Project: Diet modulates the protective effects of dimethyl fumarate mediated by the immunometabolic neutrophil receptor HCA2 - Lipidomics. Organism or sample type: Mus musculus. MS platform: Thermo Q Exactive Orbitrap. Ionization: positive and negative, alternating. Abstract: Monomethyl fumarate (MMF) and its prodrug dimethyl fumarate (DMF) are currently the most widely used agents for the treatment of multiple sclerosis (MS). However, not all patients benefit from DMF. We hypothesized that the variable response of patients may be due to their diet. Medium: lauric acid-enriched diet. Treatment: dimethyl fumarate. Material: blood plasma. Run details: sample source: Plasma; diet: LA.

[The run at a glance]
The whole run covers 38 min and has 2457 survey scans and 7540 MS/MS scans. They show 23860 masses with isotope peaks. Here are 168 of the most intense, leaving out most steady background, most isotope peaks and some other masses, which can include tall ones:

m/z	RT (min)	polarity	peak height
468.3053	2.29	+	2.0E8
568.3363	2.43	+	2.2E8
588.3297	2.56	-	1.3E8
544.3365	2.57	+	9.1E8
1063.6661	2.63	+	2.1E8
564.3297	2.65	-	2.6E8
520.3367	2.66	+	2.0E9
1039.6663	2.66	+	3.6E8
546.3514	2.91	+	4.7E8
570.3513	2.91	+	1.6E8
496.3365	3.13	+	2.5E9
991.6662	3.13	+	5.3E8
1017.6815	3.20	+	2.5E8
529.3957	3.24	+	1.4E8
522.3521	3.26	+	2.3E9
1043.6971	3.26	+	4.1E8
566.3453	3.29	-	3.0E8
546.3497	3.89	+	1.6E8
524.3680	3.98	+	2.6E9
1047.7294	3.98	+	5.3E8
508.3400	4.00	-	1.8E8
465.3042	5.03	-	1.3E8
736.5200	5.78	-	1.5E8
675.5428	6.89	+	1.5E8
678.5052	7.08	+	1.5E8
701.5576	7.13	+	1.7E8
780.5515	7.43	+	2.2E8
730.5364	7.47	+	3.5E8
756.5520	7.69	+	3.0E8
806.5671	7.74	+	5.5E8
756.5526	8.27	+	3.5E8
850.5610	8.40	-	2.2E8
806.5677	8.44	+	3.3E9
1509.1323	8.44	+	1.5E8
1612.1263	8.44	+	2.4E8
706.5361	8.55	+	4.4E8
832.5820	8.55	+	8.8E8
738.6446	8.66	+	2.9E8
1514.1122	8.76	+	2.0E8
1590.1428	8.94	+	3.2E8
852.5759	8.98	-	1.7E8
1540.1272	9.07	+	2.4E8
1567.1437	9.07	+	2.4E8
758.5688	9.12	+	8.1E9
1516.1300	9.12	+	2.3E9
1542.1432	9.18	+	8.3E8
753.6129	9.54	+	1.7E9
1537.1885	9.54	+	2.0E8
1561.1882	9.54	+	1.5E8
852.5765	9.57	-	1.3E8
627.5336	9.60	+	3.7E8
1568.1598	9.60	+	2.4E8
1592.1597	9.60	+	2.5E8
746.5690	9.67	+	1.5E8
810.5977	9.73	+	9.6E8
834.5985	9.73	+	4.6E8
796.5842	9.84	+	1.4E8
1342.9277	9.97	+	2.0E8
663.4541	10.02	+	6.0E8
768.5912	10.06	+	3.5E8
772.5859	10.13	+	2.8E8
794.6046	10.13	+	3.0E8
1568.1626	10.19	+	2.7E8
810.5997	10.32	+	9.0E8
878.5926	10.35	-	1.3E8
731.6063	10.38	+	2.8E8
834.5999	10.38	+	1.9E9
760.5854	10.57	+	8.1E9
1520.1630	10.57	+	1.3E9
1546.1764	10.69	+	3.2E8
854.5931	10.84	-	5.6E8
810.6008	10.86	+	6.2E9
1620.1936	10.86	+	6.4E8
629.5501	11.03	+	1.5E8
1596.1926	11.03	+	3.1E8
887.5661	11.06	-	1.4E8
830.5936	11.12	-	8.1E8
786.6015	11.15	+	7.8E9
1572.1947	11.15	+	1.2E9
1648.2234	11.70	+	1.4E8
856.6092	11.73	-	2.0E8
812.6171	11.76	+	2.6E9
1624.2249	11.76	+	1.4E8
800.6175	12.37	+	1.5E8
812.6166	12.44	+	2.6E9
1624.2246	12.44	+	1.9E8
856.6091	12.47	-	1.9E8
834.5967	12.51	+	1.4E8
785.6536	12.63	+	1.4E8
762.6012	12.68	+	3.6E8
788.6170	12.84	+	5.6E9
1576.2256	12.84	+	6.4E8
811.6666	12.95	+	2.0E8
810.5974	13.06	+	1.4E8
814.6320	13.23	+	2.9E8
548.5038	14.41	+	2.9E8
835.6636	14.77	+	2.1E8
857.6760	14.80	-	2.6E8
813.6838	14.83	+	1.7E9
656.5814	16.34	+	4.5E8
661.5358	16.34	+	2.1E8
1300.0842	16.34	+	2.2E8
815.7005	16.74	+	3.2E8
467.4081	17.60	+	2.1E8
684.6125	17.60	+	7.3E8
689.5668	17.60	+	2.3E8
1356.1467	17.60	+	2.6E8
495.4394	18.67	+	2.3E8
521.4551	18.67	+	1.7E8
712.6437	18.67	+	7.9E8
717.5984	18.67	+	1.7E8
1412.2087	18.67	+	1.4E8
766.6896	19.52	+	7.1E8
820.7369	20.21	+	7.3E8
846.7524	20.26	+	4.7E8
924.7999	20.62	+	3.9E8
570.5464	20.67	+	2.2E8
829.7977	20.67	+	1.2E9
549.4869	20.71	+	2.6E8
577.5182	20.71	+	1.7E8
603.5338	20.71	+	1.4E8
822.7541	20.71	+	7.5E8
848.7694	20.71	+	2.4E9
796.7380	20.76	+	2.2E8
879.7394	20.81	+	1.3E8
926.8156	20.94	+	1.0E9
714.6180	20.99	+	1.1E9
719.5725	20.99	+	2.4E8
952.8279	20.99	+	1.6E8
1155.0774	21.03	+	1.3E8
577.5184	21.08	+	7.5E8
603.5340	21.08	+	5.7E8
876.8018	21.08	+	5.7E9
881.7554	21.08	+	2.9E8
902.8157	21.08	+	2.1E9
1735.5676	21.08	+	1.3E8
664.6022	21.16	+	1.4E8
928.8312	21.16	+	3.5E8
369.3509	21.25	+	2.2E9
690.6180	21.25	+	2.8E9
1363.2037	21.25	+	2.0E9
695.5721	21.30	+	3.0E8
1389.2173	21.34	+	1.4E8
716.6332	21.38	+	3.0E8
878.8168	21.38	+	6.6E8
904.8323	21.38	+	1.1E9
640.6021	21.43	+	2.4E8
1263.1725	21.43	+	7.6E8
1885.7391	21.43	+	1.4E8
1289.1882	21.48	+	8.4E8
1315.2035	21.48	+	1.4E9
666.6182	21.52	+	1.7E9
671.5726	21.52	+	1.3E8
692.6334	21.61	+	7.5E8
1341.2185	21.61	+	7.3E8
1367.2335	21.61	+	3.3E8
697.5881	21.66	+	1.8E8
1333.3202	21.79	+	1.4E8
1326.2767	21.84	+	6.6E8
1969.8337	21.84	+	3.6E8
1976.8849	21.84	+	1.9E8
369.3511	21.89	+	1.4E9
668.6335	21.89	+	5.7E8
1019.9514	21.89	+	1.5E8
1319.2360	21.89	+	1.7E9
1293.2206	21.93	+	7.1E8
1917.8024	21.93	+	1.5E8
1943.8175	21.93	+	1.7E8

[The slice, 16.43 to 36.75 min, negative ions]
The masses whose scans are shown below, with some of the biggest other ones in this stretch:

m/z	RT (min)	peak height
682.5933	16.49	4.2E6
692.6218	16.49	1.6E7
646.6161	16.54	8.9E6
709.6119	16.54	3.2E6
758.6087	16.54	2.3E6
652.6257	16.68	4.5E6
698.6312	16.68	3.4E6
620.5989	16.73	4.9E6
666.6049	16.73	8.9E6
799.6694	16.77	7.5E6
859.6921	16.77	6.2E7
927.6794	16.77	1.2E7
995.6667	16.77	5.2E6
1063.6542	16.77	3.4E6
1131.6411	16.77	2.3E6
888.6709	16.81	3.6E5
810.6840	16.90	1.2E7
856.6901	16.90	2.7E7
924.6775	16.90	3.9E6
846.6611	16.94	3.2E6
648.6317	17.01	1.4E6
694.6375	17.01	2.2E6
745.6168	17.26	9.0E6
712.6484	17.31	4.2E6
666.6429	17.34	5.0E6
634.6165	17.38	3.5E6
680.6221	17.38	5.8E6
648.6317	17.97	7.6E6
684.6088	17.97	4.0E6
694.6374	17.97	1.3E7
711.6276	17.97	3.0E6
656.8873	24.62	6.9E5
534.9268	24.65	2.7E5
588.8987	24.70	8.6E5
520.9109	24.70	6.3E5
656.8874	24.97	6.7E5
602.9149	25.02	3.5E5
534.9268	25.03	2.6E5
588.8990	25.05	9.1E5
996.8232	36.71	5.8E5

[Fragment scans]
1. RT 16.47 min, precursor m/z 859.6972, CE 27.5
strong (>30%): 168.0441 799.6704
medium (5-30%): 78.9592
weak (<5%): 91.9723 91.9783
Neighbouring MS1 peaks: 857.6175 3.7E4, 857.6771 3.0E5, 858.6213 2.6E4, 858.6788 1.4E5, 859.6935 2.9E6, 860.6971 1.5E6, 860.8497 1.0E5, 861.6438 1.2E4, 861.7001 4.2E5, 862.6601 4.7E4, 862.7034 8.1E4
Likely formula C47H95N2O6P ([M+HCOO]-, ion C48H96N2O8P-).
Fragment ions: 78.9592 O3P-; 168.0441 C4H11NO4P-; 799.6704 C46H92N2O6P- (C2H4O2 lost)

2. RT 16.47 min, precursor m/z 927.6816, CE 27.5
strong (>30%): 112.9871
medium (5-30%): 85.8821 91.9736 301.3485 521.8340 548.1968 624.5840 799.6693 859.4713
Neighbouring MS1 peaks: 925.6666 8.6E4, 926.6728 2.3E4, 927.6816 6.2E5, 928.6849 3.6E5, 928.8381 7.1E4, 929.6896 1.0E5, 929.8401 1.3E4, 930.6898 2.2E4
Comes out with scan 1, and together they fit one molecule, C47H95N2O6P, as [M+HCOO]- there and [M+HCOO+HCOONa]- here. That would make the ion C49H97N2NaO10P-.

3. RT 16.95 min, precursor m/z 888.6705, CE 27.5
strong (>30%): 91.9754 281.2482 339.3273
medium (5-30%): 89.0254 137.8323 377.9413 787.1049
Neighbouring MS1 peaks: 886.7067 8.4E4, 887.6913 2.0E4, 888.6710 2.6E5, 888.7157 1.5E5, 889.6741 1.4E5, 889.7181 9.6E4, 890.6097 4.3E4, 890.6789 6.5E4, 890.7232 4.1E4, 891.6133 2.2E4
Likely formula C48H94NO8P ([M+HCOO]-, ion C49H95NO10P-). Class: Glycerophospholipids.
Fragment ions: 89.0254 C3H5O3-; 281.2482 C18H33O2-; 339.3273 C22H43O2-

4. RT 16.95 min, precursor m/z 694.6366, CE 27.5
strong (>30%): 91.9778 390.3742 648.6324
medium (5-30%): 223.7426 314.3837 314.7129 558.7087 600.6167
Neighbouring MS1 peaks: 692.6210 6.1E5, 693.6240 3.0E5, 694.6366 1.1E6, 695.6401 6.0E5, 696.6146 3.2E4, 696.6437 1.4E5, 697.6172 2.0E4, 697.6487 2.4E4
Ion formula probably C43H84NO5-. Class: Sphingolipids.
Fragment ions: 390.3742 C26H48NO-; 648.6324 C42H82NO3- (CH2O2 lost)

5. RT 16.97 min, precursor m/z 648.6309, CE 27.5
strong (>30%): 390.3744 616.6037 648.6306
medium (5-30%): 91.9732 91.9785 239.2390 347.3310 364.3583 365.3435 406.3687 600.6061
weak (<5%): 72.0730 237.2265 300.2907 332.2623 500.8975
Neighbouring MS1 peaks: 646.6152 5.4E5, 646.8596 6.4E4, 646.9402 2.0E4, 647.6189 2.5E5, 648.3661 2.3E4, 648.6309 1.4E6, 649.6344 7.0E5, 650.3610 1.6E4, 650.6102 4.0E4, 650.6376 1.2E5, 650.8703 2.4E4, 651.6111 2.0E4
Comes out with scan 4, whose fragments include this mass, so it may be a piece formed before the scan. Going by this scan only: The ion is C42H82NO3-. Class: Sphingolipids.
Fragment ions: 239.2390 C16H31O-; 347.3310 C24H43O-; 364.3583 C24H46NO-; 365.3435 C24H45O2-; 390.3744 C26H48NO-; 406.3687 C26H48NO2-; 600.6061 C41H78NO- (CH4O2 lost); 616.6037 C41H78NO2- (CH4O lost); 648.6306 precursor

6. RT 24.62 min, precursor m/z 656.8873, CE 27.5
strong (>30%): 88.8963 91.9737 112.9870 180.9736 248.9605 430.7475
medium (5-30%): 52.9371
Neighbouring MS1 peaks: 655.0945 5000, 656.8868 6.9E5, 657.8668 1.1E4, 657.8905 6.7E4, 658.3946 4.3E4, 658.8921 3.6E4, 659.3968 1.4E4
Likely inorganic or metal-containing ion.

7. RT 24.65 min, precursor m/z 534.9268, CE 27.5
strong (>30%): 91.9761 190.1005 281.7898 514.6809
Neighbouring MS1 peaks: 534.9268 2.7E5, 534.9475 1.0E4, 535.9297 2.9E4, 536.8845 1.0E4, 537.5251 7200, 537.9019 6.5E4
Likely inorganic or metal-containing ion.

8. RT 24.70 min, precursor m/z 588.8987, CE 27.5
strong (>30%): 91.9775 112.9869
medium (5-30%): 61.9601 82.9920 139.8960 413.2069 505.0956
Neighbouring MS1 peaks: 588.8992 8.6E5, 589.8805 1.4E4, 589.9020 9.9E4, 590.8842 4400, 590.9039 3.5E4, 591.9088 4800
Likely inorganic or metal-containing ion.

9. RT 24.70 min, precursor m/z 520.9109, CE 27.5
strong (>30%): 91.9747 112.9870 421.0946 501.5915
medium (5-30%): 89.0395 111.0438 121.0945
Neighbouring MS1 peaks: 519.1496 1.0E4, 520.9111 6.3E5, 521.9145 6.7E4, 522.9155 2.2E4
Likely inorganic or metal-containing ion. A better scan would help confirm this.

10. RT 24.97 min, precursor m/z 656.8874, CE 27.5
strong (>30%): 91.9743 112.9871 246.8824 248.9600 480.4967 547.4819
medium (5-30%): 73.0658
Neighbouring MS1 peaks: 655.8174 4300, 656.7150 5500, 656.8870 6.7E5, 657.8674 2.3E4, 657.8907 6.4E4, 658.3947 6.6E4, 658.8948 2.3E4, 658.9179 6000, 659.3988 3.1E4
Likely inorganic or metal-containing ion. A better scan would help confirm this.

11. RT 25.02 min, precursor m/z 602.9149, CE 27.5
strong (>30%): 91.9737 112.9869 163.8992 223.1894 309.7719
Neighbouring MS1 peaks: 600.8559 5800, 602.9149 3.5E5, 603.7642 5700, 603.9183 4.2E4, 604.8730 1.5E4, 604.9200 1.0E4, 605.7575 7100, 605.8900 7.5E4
Likely inorganic or metal-containing ion.

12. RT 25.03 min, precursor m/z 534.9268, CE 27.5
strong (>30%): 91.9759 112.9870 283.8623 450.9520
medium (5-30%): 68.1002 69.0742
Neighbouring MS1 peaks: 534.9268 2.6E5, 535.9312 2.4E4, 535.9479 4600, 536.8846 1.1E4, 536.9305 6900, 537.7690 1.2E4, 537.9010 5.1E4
Likely inorganic or metal-containing ion.

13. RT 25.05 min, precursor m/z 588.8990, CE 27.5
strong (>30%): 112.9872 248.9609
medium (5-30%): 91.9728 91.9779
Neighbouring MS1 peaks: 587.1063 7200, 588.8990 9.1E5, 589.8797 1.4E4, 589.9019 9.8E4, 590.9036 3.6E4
Likely inorganic or metal-containing ion.

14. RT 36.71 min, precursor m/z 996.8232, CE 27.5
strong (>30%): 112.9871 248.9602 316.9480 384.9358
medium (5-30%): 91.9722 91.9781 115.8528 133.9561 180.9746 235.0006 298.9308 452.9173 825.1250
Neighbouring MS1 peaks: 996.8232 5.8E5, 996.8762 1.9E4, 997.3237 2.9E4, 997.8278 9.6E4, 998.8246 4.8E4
Probably not a sample metabolite as such: salt cluster ion, C15H11O26F6Na12-.

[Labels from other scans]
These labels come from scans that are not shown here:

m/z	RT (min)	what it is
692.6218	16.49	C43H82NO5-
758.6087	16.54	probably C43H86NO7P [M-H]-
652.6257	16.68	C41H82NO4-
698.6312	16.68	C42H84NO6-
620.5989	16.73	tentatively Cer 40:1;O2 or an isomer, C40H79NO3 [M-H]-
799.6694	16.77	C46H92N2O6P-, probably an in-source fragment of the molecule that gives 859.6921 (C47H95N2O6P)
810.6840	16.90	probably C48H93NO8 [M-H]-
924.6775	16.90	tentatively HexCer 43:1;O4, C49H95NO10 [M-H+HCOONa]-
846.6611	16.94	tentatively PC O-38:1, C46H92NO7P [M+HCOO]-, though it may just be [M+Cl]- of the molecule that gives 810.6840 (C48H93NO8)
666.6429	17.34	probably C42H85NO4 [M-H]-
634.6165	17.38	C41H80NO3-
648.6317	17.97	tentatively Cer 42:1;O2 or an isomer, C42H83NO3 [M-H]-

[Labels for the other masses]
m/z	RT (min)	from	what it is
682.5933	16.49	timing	probably [M+Cl]- of the molecule that gives 692.6218 (C42H81NO3)
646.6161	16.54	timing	probably [M-H]- of the molecule that gives 692.6218 (C42H81NO3)
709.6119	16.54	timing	probably [M+NO3]- of the molecule that gives 692.6218 (C42H81NO3)
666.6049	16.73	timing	probably [M+HCOO]- of the molecule that gives 620.5989 (tentatively Cer 40:1;O2 or an isomer)
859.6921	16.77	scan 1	probably C47H95N2O6P [M+HCOO]-
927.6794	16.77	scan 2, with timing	probably [M+HCOO+HCOONa]- of the molecule that gives 859.6921 (C47H95N2O6P)
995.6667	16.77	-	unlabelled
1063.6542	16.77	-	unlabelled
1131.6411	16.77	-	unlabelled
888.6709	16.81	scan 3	probably C48H94NO8P [M+HCOO]-
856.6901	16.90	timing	probably [M-H]- of the molecule that gives 924.6775 (tentatively HexCer 43:1;O4)
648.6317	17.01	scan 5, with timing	C42H82NO3-, probably an in-source fragment of the molecule that gives 694.6375 (tentatively C43H84NO5-)
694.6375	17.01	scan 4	tentatively C43H84NO5-
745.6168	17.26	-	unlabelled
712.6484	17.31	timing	probably [M+HCOO]- of the molecule that gives 666.6429 (C42H85NO4)
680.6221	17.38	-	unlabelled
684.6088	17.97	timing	probably [M+Cl]- of the molecule that gives 648.6317 (tentatively Cer 42:1;O2 or an isomer)
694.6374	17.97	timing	probably [M+HCOO]- of the molecule that gives 648.6317 (tentatively Cer 42:1;O2 or an isomer)
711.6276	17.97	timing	probably [M+NO3]- of the molecule that gives 648.6317 (tentatively Cer 42:1;O2 or an isomer)
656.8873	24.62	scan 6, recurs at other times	probably an inorganic or metal-containing ion (perhaps background, or a peak's tail)
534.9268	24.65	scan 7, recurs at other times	probably an inorganic or metal-containing ion (perhaps background, or a peak's tail)
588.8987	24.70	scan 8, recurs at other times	probably an inorganic or metal-containing ion (perhaps background, or a peak's tail)
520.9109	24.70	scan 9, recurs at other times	probably an inorganic or metal-containing ion (perhaps background, or a peak's tail)
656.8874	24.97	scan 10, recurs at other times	probably an inorganic or metal-containing ion (perhaps background, or a peak's tail)
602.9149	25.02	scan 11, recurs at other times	probably an inorganic or metal-containing ion (perhaps background, or a peak's tail)
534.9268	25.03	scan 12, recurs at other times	probably an inorganic or metal-containing ion (perhaps background, or a peak's tail)
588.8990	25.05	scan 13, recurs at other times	probably an inorganic or metal-containing ion (perhaps background, or a peak's tail)
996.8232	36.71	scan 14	probably a salt cluster ion

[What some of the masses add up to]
- At 16.49 min, 4 masses probably come from one molecule, C42H81NO3: 692.6218 [M+HCOO]-, 646.6161 [M-H]-, 682.5933 [M+Cl]- and 709.6119 [M+NO3]-.
- At 16.73 min, 2 masses probably come from one molecule, tentatively Cer 40:1;O2 or an isomer (C40H79NO3): 620.5989 [M-H]- and 666.6049 [M+HCOO]-.
- At 16.77 min, 3 masses probably come from one molecule, C47H95N2O6P: 859.6921 [M+HCOO]-, 927.6794 [M+HCOO+HCOONa]- and 799.6694 fragment.
- At 16.90 min, 2 masses probably come from one molecule, tentatively HexCer 43:1;O4 (C49H95NO10): 924.6775 [M-H+HCOONa]- and 856.6901 [M-H]-.
- At 17.34 min, 2 masses probably come from one molecule, C42H85NO4: 666.6429 [M-H]- and 712.6484 [M+HCOO]-.
- At 17.97 min, 4 masses probably come from one molecule, tentatively Cer 42:1;O2 or an isomer (C42H83NO3): 648.6317 [M-H]-, 694.6374 [M+HCOO]-, 684.6088 [M+Cl]- and 711.6276 [M+NO3]-.